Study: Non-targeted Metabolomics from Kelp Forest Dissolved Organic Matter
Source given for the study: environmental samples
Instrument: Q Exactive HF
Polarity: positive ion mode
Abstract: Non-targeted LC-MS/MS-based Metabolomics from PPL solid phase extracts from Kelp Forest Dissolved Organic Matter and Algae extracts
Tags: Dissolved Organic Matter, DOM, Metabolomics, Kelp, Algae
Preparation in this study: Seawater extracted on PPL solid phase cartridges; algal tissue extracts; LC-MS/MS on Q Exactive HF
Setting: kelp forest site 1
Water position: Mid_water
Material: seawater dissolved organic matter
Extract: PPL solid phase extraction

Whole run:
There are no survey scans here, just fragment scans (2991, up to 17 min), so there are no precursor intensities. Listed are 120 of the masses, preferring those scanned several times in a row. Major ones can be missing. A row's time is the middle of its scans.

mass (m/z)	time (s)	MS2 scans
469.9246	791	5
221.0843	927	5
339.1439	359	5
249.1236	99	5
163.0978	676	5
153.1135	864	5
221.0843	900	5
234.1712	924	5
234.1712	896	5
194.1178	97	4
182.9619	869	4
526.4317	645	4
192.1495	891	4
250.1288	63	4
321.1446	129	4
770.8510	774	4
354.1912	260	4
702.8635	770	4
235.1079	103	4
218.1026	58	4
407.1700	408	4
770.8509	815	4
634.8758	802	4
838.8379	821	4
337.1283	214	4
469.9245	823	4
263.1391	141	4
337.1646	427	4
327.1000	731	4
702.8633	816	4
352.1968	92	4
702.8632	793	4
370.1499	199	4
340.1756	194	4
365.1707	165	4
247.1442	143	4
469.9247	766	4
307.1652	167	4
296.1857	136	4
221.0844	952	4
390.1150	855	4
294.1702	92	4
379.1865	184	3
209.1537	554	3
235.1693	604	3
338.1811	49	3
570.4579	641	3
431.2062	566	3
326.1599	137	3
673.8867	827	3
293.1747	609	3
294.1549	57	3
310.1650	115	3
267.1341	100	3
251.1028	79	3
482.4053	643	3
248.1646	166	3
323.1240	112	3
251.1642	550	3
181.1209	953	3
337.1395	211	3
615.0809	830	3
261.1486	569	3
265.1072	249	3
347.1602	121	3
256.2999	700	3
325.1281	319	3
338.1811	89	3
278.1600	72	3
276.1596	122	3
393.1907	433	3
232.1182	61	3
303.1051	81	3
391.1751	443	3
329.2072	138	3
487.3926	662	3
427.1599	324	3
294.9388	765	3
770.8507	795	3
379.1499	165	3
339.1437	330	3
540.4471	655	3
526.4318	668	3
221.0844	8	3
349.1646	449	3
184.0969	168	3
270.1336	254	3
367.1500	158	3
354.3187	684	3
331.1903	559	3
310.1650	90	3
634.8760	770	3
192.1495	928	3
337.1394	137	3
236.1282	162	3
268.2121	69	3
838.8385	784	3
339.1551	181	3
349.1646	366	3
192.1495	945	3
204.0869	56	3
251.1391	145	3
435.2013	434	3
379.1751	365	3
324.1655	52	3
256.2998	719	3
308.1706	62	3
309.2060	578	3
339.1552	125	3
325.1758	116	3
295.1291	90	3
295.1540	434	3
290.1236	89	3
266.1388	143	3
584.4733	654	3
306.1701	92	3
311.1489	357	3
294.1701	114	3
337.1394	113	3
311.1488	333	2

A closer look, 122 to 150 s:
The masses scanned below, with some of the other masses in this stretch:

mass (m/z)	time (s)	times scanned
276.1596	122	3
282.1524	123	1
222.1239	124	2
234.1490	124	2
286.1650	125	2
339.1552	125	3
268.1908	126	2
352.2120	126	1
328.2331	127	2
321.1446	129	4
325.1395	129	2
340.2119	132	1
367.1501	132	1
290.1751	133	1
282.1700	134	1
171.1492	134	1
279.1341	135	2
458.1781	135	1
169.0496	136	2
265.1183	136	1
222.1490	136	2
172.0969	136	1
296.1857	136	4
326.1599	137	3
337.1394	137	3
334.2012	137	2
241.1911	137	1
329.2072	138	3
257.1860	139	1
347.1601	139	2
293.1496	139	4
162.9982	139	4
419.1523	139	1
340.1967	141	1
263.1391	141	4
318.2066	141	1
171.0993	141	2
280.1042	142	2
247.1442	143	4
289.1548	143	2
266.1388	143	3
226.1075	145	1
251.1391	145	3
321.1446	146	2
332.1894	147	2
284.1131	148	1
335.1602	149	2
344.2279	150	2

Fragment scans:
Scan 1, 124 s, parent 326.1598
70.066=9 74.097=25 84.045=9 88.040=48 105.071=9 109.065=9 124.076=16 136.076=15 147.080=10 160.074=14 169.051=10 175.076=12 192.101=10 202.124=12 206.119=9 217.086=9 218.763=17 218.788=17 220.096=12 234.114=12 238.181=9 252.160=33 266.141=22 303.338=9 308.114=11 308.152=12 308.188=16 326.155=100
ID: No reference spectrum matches. Tentative formulas, best first: C16H24NO6+ 0.89. The first would be C16H23NO6 as [M+H]+. Assuming C16H24NO6+: fragments: 252.160 C14H22NO3+, 238.181 C14H24NO2+, 234.114 C13H16NO3+, 220.096 C12H14NO3+, 217.086 C13H13O3+, 206.119 C12H16NO2+, 202.124 C13H16NO+, 175.076 C11H11O2+, 147.080 C10H11O+, 136.076 C8H10NO+, 124.076 C7H10NO+, 109.065 C7H9O+, 105.071 C8H9+, 88.040 C3H6NO2+, 84.045 C4H6NO+, 74.097 C4H12N+, 70.066 C4H8N+. Neutral losses: C2H2O3 to 252.160.

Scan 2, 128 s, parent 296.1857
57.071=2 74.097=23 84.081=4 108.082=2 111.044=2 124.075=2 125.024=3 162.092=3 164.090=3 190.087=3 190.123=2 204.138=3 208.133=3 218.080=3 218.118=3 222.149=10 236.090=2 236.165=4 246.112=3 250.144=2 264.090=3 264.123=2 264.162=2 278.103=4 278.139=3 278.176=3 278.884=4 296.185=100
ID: C16H26NO4+; most likely C16H25NO4 as [M+H]+. No structure assigned. (p = 0.79).
Peak formulas, by exact mass:
- 296.185 precursor
- 278.176 C16H24NO3+ loss of H2O
- 250.144 C14H20NO3+ loss of C2H6O
- 236.165 C14H22NO2+ loss of C2H4O2
- 222.149 C13H20NO2+ loss of C3H6O2
- 218.118 C13H16NO2+
- 208.133 C12H18NO2+ loss of C4H8O2
- 204.138 C13H18NO+ loss of C3H8O3
- 190.123 C12H16NO+
- 162.092 C10H12NO+
- 125.024 C6H5O3+
- 124.075 C7H10NO+
- 111.044 C6H7O2+
- 108.082 C7H10N+
- 84.081 C5H10N+
- 74.097 C4H12N+
- 57.071 C4H9+

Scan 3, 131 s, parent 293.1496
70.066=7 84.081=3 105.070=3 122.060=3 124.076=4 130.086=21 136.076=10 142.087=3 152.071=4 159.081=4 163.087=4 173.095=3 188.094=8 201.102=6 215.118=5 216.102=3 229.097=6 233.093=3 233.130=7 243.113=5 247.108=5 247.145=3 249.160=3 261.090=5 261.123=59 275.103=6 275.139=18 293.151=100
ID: Composition C15H21N2O4+; not identified further.

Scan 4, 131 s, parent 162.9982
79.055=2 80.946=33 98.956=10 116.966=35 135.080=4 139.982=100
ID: Reads as inorganic or metal-containing ion. (p = 0.80)

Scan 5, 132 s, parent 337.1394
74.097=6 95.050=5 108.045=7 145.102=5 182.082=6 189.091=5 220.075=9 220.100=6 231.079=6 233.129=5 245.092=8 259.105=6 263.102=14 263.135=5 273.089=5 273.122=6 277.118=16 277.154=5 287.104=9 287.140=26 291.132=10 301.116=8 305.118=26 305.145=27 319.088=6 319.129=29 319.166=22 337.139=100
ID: Best ion formula, uncertain: C16H21N2O6+. (p = 0.61).
Peak formulas, by exact mass:
- 337.139 precursor
- 319.129 C16H19N2O5+ loss of H2O
- 287.104 C15H15N2O4+
- 277.118 C14H17N2O4+ loss of C2H4O2
- 273.122 C12H19NO6+•
- 263.102 C13H15N2O4+ loss of C3H6O2
- 259.105 C11H17NO6+•
- 233.129 C13H17N2O2+
- 220.100 C15H12N2+•
- 220.075 C15H10NO+
- 189.091 C12H13O2+
- 182.082 C9H12NO3+
- 145.102 C11H13+
- 108.045 C6H6NO+
- 95.050 C6H7O+
- 74.097 C4H12N+

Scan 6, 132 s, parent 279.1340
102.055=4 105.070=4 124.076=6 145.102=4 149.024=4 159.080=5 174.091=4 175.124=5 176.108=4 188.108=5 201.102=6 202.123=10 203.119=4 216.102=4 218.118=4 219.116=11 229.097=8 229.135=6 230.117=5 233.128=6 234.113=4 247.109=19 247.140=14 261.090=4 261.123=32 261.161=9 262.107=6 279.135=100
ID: Best ion formula, uncertain: C14H19N2O4+. Possibly formed in the source. (p = 0.86).
Peak formulas, by exact mass:
- 279.135 precursor
- 262.107 C14H16NO4+ loss of NH3
- 261.123 C14H17N2O3+ loss of H2O
- 247.109 C13H15N2O3+ loss of CH4O
- 234.113 C13H16NO3+ loss of CH3NO
- 229.097 C13H13N2O2+
- 218.118 C13H16NO2+ loss of CH3NO2
- 216.102 C13H14NO2+ loss of CH5NO2
- 203.119 C12H15N2O+ loss of C2H4O3
- 202.123 C13H16NO+ loss of CH3NO3
- 201.102 C12H13N2O+ loss of C2H6O3
- 188.108 C12H14NO+ loss of C2H5NO3
- 176.108 C11H14NO+
- 175.124 C11H15N2+
- 174.091 C11H12NO+
- 159.080 C11H11O+
- 149.024 C8H5O3+
- 145.102 C11H13+
- 124.076 C7H10NO+
- 105.070 C8H9+
- 102.055 C4H8NO2+

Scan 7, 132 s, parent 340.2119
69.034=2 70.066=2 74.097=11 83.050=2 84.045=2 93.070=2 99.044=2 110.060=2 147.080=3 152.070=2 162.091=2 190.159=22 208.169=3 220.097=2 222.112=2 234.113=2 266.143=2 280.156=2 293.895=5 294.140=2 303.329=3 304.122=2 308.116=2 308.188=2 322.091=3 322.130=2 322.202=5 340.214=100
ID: Composition C18H30NO5+; not identified further. (p = 0.95).
Peak formulas, by exact mass:
- 340.214 precursor
- 322.202 C18H28NO4+ loss of H2O
- 280.156 C15H22NO4+ loss of C3H8O
- 190.159 C13H20N+
- 162.091 C10H12NO+
- 152.070 C8H10NO2+
- 147.080 C10H11O+
- 110.060 C6H8NO+
- 99.044 C5H7O2+
- 93.070 C7H9+
- 84.045 C4H6NO+
- 83.050 C5H7O+
- 74.097 C4H12N+
- 70.066 C4H8N+
- 69.034 C4H5O+

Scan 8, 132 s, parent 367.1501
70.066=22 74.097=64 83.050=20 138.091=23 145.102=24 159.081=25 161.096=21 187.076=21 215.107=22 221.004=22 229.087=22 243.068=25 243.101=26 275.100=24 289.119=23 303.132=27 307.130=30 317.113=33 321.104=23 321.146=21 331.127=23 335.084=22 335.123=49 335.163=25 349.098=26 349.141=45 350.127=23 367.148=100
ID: Best ion formula, uncertain: C17H23N2O7+. (p = 0.87).
Peak formulas, by exact mass:
- 367.148 precursor
- 349.141 C17H21N2O6+ loss of H2O
- 321.146 C16H21N2O5+ loss of CH2O2
- 317.113 C16H17N2O5+
- 307.130 C15H19N2O5+ loss of C2H4O2
- 303.132 C13H21NO7+•
- 289.119 C15H17N2O4+ loss of C2H6O3
- 275.100 C11H17NO7+•
- 243.101 C15H15O3+
- 229.087 C14H13O3+
- 215.107 C14H15O2+
- 187.076 C12H11O2+
- 161.096 C11H13O+
- 159.081 C11H11O+
- 145.102 C11H13+
- 138.091 C8H12NO+
- 83.050 C5H7O+
- 74.097 C4H12N+
- 70.066 C4H8N+

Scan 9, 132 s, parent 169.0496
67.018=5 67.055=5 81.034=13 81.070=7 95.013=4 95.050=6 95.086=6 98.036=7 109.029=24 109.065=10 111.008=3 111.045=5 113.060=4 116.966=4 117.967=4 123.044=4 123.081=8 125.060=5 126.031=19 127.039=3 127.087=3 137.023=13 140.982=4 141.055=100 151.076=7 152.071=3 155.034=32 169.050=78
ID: Composition C8H9O4+; not identified further. (p = 1.00).
Peak formulas, by exact mass:
- 169.050 precursor
- 155.034 C7H7O4+ loss of CH2
- 141.055 C7H9O3+ loss of CO
- 137.023 C7H5O3+ loss of CH4O
- 126.031 C6H6O3+•
- 125.060 C7H9O2+ loss of CO2
- 113.060 C6H9O2+ loss of C2O2
- 111.045 C6H7O2+ loss of C2H2O2
- 109.029 C6H5O2+ loss of C2H4O2
- 95.050 C6H7O+ loss of C2H2O3
- 95.013 C5H3O2+ loss of C3H6O2
- 81.070 C6H9+ loss of C2O4
- 81.034 C5H5O+ loss of C3H4O3
- 67.055 C5H7+
- 67.018 C4H3O+

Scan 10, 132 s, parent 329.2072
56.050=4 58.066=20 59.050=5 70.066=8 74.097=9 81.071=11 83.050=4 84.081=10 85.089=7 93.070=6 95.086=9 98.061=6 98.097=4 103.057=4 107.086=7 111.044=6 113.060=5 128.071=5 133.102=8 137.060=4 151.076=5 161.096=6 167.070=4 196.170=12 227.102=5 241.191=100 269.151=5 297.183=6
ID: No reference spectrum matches. No confident formula. Fragments with one fitting formula: 133.102 C10H13+, 128.071 C6H10NO2+, 113.060 C6H9O2+, 111.044 C6H7O2+, 107.086 C8H11+, 98.061 C5H8NO+, 95.086 C7H11+, 93.070 C7H9+, 84.081 C5H10N+, 81.071 C6H9+, 74.097 C4H12N+, 70.066 C4H8N+, 58.066 C3H8N+.

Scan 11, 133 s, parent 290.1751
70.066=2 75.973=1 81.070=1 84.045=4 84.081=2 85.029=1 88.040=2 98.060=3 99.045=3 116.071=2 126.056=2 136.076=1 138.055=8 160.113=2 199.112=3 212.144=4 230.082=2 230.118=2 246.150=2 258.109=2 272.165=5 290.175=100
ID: Composition C17H24NO3+; not identified further. (p = 0.96).
Peak formulas, by exact mass:
- 290.175 precursor
- 272.165 C17H22NO2+ loss of H2O
- 246.150 C15H20NO2+ loss of C2H4O
- 230.118 C14H16NO2+ loss of C3H8O
- 212.144 C15H18N+ loss of C2H6O3
- 199.112 C14H15O+ loss of C3H9NO2
- 160.113 C11H14N+
- 138.055 C7H8NO2+
- 136.076 C8H10NO+
- 126.056 C6H8NO2+
- 116.071 C5H10NO2+
- 99.045 C5H7O2+
- 98.060 C5H8NO+
- 88.040 C3H6NO2+
- 85.029 C4H5O2+
- 84.081 C5H10N+
- 84.045 C4H6NO+
- 81.070 C6H9+
- 70.066 C4H8N+

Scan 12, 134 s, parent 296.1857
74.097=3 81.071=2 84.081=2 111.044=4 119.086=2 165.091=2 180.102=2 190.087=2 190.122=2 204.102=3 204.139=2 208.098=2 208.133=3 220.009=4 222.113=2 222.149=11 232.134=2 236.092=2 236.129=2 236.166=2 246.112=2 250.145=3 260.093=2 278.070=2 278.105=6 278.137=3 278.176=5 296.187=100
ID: C16H26NO4+; most likely C16H25NO4 as [M+H]+. No structure assigned. (p = 0.76).
Peak formulas, by exact mass:
- 296.187 precursor
- 278.176 C16H24NO3+ loss of H2O
- 250.145 C14H20NO3+ loss of C2H6O
- 236.166 C14H22NO2+ loss of C2H4O2
- 236.129 C13H18NO3+ loss of C3H8O
- 232.134 C14H18NO2+
- 222.149 C13H20NO2+ loss of C3H6O2
- 222.113 C12H16NO3+ loss of C4H10O
- 208.098 C11H14NO3+ loss of C5H12O
- 204.139 C13H18NO+ loss of C3H8O3
- 180.102 C10H14NO2+
- 165.091 C10H13O2+
- 119.086 C9H11+
- 111.044 C6H7O2+
- 84.081 C5H10N+
- 81.071 C6H9+
- 74.097 C4H12N+

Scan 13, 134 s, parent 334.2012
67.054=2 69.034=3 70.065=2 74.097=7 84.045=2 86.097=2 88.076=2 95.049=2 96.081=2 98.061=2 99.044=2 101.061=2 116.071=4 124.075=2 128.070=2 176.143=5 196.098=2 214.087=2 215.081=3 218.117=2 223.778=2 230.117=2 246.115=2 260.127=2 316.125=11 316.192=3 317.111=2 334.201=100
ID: Best ion formula, uncertain: C19H28NO4+. (p = 0.85).
Peak formulas, by exact mass:
- 334.201 precursor
- 316.192 C19H26NO3+ loss of H2O
- 196.098 C10H14NO3+
- 176.143 C12H18N+
- 128.070 C6H10NO2+
- 124.075 C7H10NO+
- 116.071 C5H10NO2+
- 101.061 C5H9O2+
- 99.044 C5H7O2+
- 98.061 C5H8NO+
- 96.081 C6H10N+
- 95.049 C6H7O+
- 88.076 C4H10NO+
- 86.097 C5H12N+
- 84.045 C4H6NO+
- 74.097 C4H12N+
- 70.065 C4H8N+
- 69.034 C4H5O+
- 67.054 C5H7+

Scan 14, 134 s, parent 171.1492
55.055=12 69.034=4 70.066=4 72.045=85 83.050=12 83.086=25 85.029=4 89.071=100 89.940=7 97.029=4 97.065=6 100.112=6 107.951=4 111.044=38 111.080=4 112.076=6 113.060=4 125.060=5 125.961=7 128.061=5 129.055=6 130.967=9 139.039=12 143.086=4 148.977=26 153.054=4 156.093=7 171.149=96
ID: Tentatively 3-Cyclohexyl-1,1-dimethylurea, CN(C)C(=O)NC1CCCCC1 (C9H18N2O, [M+H]+). (p = 0.51).
Peak formulas, by exact mass:
- 171.149 precursor
- 112.076 C6H10NO+ loss of C3H9N
- 111.080 C7H11O+ loss of C2H8N2
- 100.112 C6H14N+ loss of C3H5NO
- 97.065 C6H9O+ loss of C3H10N2
- 89.071 C3H9N2O+ loss of C6H10
- 83.086 C6H11+ loss of C3H8N2O
- 83.050 C5H7O+ loss of C4H12N2
- 72.045 C3H6NO+ loss of C6H13N
- 70.066 C4H8N+
- 55.055 C4H7+
Candidates for C9H18N2O [M+H]+, with the chance of each:
- 3-Cyclohexyl-1,1-dimethylurea, CN(C)C(=O)NC1CCCCC1, p=51%
- N,N,4,4,6-pentamethyl-5,6-dihydro-1,3-oxazin-2-amine, CC1CC(C)(C)N=C(N(C)C)O1, p=3%
- not listed, p=46%

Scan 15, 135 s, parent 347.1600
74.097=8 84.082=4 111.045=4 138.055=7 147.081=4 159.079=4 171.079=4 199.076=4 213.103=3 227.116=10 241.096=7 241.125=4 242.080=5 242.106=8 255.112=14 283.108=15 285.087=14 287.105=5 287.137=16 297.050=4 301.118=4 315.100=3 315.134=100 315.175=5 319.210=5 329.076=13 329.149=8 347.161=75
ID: C18H23N2O5+; most likely C18H22N2O5 as [M+H]+. No structure assigned.

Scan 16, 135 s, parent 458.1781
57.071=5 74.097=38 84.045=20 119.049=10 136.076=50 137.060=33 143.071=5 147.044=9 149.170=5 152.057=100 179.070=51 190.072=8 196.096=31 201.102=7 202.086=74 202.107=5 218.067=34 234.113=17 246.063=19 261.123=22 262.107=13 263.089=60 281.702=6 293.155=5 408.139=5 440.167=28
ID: C20H24N7O6+; most likely C20H23N7O6 as [M+H]+. No structure assigned. (p = 0.89). Likely class: Carboxylic acids and derivatives.
Peak formulas, by exact mass:
- 263.089 C10H11N6O3+
- 262.107 C12H14N4O3+•
- 261.123 C12H15N5O2+•
- 246.063 C10H8N5O3+
- 234.113 C13H16NO3+
- 202.107 C9H16NO4+
- 202.086 C12H12NO2+
- 201.102 C12H13N2O+
- 196.096 C8H12N4O2+•
- 179.070 C10H11O3+
- 147.044 C9H7O2+
- 143.071 C7H11O3+
- 137.060 C8H9O2+
- 136.076 C8H10NO+
- 119.049 C8H7O+
- 84.045 C4H6NO+
- 74.097 C4H12N+
- 57.071 C4H9+

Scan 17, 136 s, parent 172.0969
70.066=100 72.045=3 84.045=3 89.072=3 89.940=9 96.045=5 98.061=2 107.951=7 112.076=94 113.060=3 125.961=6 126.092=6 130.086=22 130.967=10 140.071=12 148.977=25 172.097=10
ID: C8H14NO3+; most likely C8H13NO3 as [M+H]+. No structure assigned. (p = 0.75).
Peak formulas, by exact mass:
- 172.097 precursor
- 140.071 C7H10NO2+ loss of CH4O
- 130.086 C6H12NO2+ loss of C2H2O
- 126.092 C7H12NO+ loss of CH2O2
- 112.076 C6H10NO+ loss of C2H4O2
- 96.045 C5H6NO+ loss of C3H8O2
- 70.066 C4H8N+

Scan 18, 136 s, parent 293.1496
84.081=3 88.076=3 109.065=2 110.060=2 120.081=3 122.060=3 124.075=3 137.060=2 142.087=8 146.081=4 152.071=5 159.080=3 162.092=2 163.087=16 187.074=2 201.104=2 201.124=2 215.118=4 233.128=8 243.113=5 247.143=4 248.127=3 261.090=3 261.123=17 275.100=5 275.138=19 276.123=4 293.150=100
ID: Composition C15H21N2O4+; not identified further. (p = 0.93).
Peak formulas, by exact mass:
- 293.150 precursor
- 276.123 C15H18NO4+ loss of NH3
- 243.113 C14H15N2O2+
- 215.118 C13H15N2O+ loss of C2H6O3
- 201.124 C9H17N2O3+ loss of C6H4O
- 163.087 C9H11N2O+
- 162.092 C10H12NO+
- 159.080 C11H11O+
- 152.071 C8H10NO2+
- 146.081 C6H12NO3+
- 142.087 C7H12NO2+
- 137.060 C8H9O2+
- 124.075 C7H10NO+
- 122.060 C7H8NO+
- 120.081 C8H10N+
- 110.060 C6H8NO+
- 109.065 C7H9O+
- 88.076 C4H10NO+
- 84.081 C5H10N+
Candidates for C15H20N2O4 [M+H]+, with the chance of each:
- COC(O)C1(C)C(C#N)=C(N)OC2=C1C(=O)CC(C)(C)C2, p=19%
- Epiderstatin, CC1CC(C)C(O)=NC1=CC(=O)CC1CC(=O)N=C(O)C1, p=19%
- not listed, p=62%

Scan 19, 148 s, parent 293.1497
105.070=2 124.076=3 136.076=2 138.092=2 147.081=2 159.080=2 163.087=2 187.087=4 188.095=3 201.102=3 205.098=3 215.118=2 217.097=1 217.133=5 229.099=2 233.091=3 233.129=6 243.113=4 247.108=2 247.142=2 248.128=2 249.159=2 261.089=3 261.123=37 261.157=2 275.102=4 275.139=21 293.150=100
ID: Composition C15H21N2O4+; not identified further. (p = 0.99).
Peak formulas, by exact mass:
- 293.150 precursor
- 261.123 C14H17N2O3+ loss of CH4O
- 248.128 C14H18NO3+ loss of CH3NO
- 247.108 C13H15N2O3+ loss of C2H6O
- 243.113 C14H15N2O2+
- 233.129 C13H17N2O2+ loss of C2H4O2
- 217.133 C13H17N2O+ loss of C2H4O3
- 217.097 C12H13N2O2+ loss of C3H8O2
- 215.118 C13H15N2O+ loss of C2H6O3
- 205.098 C11H13N2O2+ loss of C4H8O2
- 187.087 C11H11N2O+
- 163.087 C9H11N2O+
- 159.080 C11H11O+
- 147.081 C10H11O+
- 138.092 C8H12NO+
- 136.076 C8H10NO+
- 124.076 C7H10NO+
- 105.070 C8H9+

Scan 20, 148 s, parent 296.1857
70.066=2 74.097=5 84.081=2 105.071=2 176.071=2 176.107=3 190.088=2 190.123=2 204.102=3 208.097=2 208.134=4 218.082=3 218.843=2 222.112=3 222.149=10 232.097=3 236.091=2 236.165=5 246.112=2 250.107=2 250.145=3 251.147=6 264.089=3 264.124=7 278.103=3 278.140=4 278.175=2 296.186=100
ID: Composition C16H26NO4+; not identified further. (p = 0.97).
Peak formulas, by exact mass:
- 296.186 precursor
- 278.175 C16H24NO3+ loss of H2O
- 250.145 C14H20NO3+ loss of C2H6O
- 236.165 C14H22NO2+ loss of C2H4O2
- 222.149 C13H20NO2+ loss of C3H6O2
- 222.112 C12H16NO3+ loss of C4H10O
- 208.134 C12H18NO2+ loss of C4H8O2
- 208.097 C11H14NO3+ loss of C5H12O
- 190.123 C12H16NO+
- 176.107 C11H14NO+
- 105.071 C8H9+
- 84.081 C5H10N+
- 74.097 C4H12N+
- 70.066 C4H8N+

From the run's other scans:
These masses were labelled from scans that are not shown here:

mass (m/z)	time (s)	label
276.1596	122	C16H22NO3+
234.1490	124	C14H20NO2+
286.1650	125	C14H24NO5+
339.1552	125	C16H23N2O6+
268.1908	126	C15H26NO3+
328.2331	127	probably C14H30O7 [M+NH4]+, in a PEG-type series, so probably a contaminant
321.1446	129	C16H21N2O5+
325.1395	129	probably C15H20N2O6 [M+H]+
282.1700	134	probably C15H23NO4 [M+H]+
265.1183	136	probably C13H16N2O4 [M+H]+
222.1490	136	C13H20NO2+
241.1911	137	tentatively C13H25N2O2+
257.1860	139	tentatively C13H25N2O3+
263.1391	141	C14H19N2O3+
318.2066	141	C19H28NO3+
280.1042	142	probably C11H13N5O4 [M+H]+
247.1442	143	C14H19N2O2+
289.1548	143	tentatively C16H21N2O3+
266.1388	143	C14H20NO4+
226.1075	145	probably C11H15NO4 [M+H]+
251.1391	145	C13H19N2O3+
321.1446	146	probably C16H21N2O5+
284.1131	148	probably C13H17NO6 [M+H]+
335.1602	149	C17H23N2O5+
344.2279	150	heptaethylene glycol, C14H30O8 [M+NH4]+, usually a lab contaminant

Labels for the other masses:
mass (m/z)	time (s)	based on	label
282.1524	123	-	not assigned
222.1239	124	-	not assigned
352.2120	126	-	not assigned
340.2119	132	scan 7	C18H30NO5+
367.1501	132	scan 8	tentatively C17H23N2O7+
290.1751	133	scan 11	C17H24NO3+
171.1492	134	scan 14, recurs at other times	tentatively 3-Cyclohexyl-1,1-dimethylurea, C9H18N2O [M+H]+ (perhaps background, or a peak's tail)
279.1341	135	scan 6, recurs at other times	tentatively C14H19N2O4+ (perhaps background, or a peak's tail)
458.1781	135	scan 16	probably C20H23N7O6 [M+H]+
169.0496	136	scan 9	C8H9O4+
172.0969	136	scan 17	probably C8H13NO3 [M+H]+
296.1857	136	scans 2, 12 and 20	probably C16H25NO4 [M+H]+
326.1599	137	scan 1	not assigned
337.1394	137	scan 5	tentatively C16H21N2O6+
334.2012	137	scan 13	tentatively C19H28NO4+
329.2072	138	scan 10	not assigned
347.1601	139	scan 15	probably C18H22N2O5 [M+H]+
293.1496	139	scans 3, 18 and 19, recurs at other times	probably C15H21N2O4+ (perhaps background, or a peak's tail)
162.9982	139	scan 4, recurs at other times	probably an inorganic or metal-containing ion (perhaps background, or a peak's tail)
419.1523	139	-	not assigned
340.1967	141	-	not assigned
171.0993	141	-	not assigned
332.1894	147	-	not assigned